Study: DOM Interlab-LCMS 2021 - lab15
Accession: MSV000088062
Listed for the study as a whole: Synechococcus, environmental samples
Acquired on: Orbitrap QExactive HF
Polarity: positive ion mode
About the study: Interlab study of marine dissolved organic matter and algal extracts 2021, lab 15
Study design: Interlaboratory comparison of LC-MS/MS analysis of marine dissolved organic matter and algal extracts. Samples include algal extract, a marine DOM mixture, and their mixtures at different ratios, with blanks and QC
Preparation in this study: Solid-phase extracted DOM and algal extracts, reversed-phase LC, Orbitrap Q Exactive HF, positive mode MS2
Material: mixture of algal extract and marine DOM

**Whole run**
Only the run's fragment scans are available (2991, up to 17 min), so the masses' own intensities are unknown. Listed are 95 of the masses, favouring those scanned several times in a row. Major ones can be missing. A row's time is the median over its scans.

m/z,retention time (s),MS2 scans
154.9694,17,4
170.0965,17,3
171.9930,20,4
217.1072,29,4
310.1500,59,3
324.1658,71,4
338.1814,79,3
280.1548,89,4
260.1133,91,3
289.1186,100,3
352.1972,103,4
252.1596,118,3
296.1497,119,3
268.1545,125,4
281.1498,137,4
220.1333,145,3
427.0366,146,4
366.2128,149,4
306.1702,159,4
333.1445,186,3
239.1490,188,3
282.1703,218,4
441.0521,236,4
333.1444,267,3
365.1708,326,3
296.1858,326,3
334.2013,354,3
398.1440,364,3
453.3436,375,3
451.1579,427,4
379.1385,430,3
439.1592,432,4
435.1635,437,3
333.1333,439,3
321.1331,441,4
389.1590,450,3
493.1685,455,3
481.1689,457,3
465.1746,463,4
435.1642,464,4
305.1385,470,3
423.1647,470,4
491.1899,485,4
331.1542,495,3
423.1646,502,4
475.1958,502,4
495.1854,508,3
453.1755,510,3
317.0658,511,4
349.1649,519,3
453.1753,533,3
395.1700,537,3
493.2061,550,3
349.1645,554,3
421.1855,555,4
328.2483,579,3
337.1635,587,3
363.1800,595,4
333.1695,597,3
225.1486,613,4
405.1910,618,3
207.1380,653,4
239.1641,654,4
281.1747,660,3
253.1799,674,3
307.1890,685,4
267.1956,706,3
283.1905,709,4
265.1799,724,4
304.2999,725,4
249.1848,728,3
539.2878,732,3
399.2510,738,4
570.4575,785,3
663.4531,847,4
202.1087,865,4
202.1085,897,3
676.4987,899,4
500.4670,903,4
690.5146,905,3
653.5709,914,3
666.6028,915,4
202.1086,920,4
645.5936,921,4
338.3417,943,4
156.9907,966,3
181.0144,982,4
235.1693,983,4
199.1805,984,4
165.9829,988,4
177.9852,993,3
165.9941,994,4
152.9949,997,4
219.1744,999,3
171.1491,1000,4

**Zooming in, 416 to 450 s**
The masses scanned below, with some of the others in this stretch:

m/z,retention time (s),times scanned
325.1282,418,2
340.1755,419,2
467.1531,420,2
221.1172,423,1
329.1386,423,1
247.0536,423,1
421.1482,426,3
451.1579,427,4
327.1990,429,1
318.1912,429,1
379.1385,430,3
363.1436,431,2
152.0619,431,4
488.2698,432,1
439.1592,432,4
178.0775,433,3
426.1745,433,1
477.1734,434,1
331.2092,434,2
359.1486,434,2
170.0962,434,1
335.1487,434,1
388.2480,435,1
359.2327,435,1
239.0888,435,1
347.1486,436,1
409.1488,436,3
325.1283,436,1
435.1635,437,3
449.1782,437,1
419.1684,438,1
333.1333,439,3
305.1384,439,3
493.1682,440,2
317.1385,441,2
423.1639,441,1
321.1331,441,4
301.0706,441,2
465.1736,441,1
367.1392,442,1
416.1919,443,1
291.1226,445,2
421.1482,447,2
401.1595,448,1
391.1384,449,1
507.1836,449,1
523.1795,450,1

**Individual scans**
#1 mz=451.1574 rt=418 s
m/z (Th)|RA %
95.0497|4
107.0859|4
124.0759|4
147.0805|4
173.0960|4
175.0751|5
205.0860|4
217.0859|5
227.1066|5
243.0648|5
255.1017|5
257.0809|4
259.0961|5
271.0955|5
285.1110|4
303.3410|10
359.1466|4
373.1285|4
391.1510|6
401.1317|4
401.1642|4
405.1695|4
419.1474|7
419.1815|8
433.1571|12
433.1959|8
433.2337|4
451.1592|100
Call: Tentative composition C20H28NaO10+.

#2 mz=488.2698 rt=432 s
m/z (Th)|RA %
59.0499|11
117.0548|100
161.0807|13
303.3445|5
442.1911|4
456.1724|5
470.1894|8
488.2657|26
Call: Candidate ion formulas, none certain: C20H42NO12+ 0.44. By mass alone: 117.0548 C5H9O3+, 59.0499 C3H7O+.

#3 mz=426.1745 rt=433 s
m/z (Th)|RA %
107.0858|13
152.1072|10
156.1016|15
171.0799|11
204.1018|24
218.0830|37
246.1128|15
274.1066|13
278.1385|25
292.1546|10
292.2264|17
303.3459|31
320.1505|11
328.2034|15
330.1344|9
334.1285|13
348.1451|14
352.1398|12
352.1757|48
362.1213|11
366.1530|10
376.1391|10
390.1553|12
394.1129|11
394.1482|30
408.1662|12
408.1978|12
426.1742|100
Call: Precursor loses H2O to 408.1662, 2 H2O to 390.1553, C2H2O3 to 352.1757, C6H12O6 to 246.1128. By mass alone: 152.1072 C9H14NO+, 107.0858 C8H11+.

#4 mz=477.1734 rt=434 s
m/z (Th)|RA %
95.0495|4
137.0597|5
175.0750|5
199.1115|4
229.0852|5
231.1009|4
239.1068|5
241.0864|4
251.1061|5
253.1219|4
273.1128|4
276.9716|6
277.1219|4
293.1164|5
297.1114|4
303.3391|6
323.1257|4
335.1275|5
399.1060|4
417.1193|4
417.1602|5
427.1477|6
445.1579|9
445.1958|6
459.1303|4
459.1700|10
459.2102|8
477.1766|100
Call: Tentative composition C22H30NaO10+.
Annotated peaks:
- 477.1766 = C22H30NaO10+ (precursor)
- 323.1257 = C18H20NaO4+
- 297.1114 = C16H18NaO4+
- 293.1164 = C17H18NaO3+
- 277.1219 = C17H18NaO2+
- 273.1128 = C16H17O4+
- 241.0864 = C15H13O3+
- 239.1068 = C16H15O2+
- 231.1009 = C12H16NaO3+
- 229.0852 = C12H14NaO3+
- 199.1115 = C14H15O+
- 175.0750 = C11H11O2+
- 137.0597 = C8H9O2+
- 95.0495 = C6H7O+

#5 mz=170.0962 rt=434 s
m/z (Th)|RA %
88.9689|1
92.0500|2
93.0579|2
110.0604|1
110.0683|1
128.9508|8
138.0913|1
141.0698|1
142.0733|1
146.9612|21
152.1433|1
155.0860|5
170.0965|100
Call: Tentative composition C12H12N+. A better scan would help confirm this.

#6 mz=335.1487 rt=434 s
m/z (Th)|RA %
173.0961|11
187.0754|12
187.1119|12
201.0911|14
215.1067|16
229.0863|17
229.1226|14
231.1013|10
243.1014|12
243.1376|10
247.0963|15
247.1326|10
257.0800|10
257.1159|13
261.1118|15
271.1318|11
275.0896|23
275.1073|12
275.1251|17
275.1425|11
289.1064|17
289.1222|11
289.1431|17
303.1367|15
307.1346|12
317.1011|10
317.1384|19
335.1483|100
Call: Composition C18H23O6+; not identified further.

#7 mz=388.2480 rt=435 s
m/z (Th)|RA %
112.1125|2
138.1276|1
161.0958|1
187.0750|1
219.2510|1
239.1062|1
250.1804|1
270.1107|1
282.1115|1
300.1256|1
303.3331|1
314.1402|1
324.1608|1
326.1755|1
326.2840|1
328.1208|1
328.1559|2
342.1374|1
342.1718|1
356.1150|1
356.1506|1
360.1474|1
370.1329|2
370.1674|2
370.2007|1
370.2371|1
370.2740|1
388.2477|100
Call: Tentative composition C23H34NO4+.

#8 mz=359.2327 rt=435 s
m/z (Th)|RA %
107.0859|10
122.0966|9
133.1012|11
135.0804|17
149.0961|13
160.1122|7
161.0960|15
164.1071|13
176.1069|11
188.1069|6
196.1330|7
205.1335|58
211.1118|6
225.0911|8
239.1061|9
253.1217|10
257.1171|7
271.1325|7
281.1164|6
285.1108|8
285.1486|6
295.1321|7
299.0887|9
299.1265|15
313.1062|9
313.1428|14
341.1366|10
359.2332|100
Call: Candidate ion formulas, none certain: C21H31N2O3+ 0.83. If right, neutral C21H30N2O3, [M+H]+. Under C21H31N2O3+: assigned ions: 285.1486 C18H21O3+, 257.1171 C16H17O3+, 211.1118 C15H15O+, 205.1335 C12H17N2O+, 196.1330 C11H18NO2+, 188.1069 C12H14NO+, 176.1069 C11H14NO+, 164.1071 C10H14NO+, 161.0960 C11H13O+, 160.1122 C11H14N+, 149.0961 C10H13O+, 135.0804 C9H11O+, 133.1012 C10H13+, 122.0966 C8H12N+, 107.0859 C8H11+.

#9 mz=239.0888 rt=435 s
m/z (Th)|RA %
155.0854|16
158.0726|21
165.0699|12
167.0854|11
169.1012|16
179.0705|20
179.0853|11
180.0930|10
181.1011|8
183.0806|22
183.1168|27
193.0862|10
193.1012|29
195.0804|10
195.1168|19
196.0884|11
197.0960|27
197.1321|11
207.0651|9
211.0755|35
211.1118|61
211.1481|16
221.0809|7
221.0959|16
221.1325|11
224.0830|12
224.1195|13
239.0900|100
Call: By mass alone: 155.0854 C12H11+.

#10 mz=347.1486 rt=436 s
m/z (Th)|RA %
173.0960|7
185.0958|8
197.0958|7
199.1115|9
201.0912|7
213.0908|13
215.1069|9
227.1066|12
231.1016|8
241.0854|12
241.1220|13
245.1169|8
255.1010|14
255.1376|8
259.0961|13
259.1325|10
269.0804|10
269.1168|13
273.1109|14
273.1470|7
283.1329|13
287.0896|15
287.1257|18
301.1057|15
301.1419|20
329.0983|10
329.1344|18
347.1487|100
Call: C19H23O6+; most likely C19H22O6 as [M+H]+. No structure assigned.

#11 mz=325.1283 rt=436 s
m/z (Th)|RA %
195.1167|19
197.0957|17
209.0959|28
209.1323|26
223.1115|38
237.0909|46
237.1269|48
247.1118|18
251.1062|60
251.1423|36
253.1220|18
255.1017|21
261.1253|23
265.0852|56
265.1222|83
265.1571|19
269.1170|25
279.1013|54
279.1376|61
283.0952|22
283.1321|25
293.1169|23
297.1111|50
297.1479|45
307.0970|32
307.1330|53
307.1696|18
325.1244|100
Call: Tentative composition C16H21O7+. This spectrum alone may not be enough to confirm it.

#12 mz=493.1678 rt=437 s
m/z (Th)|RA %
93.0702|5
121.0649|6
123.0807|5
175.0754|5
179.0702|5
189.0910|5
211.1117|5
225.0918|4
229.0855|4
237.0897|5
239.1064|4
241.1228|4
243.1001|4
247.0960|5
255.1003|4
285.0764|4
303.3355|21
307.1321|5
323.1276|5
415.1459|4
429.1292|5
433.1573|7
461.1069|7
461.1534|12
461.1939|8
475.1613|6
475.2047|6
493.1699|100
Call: Tentative composition C22H30NaO11+.

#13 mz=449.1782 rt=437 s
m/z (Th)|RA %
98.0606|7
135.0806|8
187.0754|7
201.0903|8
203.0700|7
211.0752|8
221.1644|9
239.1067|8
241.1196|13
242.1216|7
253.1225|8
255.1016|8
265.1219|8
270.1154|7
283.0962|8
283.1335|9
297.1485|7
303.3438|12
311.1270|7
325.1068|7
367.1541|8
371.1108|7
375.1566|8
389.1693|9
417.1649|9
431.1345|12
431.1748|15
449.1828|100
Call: Tentative composition C23H29O9+. A better scan would help confirm this.

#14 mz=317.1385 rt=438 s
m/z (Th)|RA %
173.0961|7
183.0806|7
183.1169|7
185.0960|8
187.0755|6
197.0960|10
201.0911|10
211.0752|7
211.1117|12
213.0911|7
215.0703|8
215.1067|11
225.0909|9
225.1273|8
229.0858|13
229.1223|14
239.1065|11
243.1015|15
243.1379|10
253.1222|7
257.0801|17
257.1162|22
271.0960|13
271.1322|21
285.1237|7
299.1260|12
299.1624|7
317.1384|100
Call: Composition C18H21O5+; not identified further.
Annotated peaks:
- 317.1384 = C18H21O5+ (precursor)
- 253.1222 = C17H17O2+ (CH2O2 + H2O lost)
- 243.1379 = C16H19O2+ (C2H2O3 lost)
- 243.1015 = C15H15O3+ (C3H6O2 lost)
- 239.1065 = C16H15O2+ (C2H6O3 lost)
- 229.1223 = C15H17O2+ (C3H4O3 lost)
- 229.0858 = C14H13O3+ (C4H8O2 lost)
- 225.1273 = C16H17O+ (C2H4O4 lost)
- 225.0909 = C15H13O2+ (C3H8O3 lost)
- 215.1067 = C14H15O2+
- 215.0703 = C13H11O3+
- 213.0911 = C14H13O2+
- 211.1117 = C15H15O+
- 211.0752 = C14H11O2+
- 201.0911 = C13H13O2+
- 197.0960 = C14H13O+
- 187.0755 = C12H11O2+
- 185.0960 = C13H13O+
- 183.1169 = C14H15+
- 183.0806 = C13H11O+
- 173.0961 = C12H13O+

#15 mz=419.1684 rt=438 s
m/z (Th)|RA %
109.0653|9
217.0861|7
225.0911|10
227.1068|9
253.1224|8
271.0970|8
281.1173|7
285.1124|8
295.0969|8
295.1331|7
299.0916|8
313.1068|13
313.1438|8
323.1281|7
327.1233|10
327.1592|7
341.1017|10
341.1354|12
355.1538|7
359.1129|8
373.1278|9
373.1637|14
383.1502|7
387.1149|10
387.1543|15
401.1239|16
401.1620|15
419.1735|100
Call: Composition C22H27O8+; not identified further. A better scan would help confirm this.
Annotated peaks:
- 419.1735 = C22H27O8+ (precursor)
- 401.1620 = C22H25O7+ (H2O lost)
- 383.1502 = C22H23O6+ (2 H2O lost)
- 359.1129 = C19H19O7+ (C3H8O lost)
- 355.1538 = C21H23O5+ (CH2O2 + H2O lost)
- 341.1017 = C19H17O6+
- 327.1592 = C20H23O4+ (C2H4O4 lost)
- 327.1233 = C19H19O5+ (C3H8O3 lost)
- 323.1281 = C20H19O4+
- 313.1438 = C19H21O4+
- 299.0916 = C17H15O5+
- 295.1331 = C19H19O3+
- 285.1124 = C17H17O4+
- 281.1173 = C18H17O3+
- 271.0970 = C16H15O4+
- 253.1224 = C17H17O2+
- 227.1068 = C15H15O2+
- 225.0911 = C15H13O2+
- 217.0861 = C13H13O3+
- 109.0653 = C7H9O+

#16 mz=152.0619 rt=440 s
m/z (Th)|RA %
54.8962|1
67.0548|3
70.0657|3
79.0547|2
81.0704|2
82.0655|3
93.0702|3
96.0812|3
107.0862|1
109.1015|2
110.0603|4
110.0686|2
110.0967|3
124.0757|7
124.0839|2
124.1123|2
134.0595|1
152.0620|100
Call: Not annotated.

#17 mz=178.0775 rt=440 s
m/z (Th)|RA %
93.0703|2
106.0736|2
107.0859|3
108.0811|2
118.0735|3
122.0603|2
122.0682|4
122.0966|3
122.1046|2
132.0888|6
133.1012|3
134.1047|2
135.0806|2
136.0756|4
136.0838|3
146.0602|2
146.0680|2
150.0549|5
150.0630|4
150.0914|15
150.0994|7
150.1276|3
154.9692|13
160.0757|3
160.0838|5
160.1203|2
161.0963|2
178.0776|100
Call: Not annotated.

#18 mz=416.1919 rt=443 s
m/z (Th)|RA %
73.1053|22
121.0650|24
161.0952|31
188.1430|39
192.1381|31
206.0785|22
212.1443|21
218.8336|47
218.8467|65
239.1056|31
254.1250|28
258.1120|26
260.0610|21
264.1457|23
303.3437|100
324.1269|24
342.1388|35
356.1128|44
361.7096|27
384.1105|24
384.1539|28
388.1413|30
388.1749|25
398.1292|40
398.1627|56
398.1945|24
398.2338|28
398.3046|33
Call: By mass alone: 121.0650 C8H9O+.

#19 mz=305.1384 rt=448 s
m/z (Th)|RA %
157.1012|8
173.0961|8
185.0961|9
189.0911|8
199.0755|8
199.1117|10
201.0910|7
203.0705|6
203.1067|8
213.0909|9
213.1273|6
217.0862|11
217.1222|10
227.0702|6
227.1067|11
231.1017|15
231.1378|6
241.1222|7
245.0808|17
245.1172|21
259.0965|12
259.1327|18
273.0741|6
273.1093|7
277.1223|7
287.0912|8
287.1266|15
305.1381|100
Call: Composition C17H21O5+; not identified further.
Annotated peaks:
- 305.1381 = C17H21O5+ (precursor)
- 259.1327 = C16H19O3+ (CH2O2 lost)
- 259.0965 = C15H15O4+ (C2H6O lost)
- 245.1172 = C15H17O3+ (C2H4O2 lost)
- 245.0808 = C14H13O4+ (C3H8O lost)
- 241.1222 = C16H17O2+ (CH2O2 + H2O lost)
- 231.1378 = C15H19O2+ (C2H2O3 lost)
- 231.1017 = C14H15O3+ (C3H6O2 lost)
- 227.1067 = C15H15O2+ (C2H6O3 lost)
- 227.0702 = C14H11O3+
- 217.1222 = C14H17O2+ (C3H4O3 lost)
- 217.0862 = C13H13O3+ (C4H8O2 lost)
- 213.1273 = C15H17O+ (C2H4O4 lost)
- 213.0909 = C14H13O2+ (C3H8O3 lost)
- 203.1067 = C13H15O2+
- 203.0705 = C12H11O3+
- 201.0910 = C13H13O2+
- 199.1117 = C14H15O+
- 199.0755 = C13H11O2+
- 189.0911 = C12H13O2+
- 185.0961 = C13H13O+
- 173.0961 = C12H13O+
- 157.1012 = C12H13+

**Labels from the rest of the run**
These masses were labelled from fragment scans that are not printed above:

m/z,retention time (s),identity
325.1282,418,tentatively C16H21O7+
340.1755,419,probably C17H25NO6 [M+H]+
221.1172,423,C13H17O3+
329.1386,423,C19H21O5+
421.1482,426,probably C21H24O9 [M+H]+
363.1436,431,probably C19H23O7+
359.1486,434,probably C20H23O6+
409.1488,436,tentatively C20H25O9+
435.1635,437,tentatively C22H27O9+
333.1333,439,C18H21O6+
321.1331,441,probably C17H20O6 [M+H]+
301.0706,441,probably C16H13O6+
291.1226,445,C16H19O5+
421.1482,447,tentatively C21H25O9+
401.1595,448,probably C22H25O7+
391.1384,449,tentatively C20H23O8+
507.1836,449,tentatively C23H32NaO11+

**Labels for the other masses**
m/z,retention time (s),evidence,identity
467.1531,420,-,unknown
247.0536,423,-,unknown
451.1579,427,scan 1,tentatively C20H28NaO10+
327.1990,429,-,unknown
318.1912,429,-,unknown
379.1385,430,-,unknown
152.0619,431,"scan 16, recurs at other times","unknown (perhaps background, or a peak's tail)"
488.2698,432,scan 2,unknown
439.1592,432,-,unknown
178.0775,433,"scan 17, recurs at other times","unknown (perhaps background, or a peak's tail)"
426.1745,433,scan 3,unknown
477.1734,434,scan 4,tentatively C22H30NaO10+
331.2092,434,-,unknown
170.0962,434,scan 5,tentatively C12H12N+
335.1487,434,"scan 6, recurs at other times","probably C18H23O6+ (perhaps background, or a peak's tail)"
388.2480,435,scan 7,tentatively C23H34NO4+
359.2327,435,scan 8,unknown
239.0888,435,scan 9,unknown
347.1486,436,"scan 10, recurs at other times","probably C19H22O6 [M+H]+ (perhaps background, or a peak's tail)"
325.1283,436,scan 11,tentatively C16H21O7+
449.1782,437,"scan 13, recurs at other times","tentatively C23H29O9+ (perhaps background, or a peak's tail)"
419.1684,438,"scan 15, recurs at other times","probably C22H27O8+ (perhaps background, or a peak's tail)"
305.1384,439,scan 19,C17H21O5+
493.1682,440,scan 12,tentatively C22H30NaO11+
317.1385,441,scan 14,C18H21O5+
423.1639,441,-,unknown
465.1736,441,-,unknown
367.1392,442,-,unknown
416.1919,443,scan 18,unknown
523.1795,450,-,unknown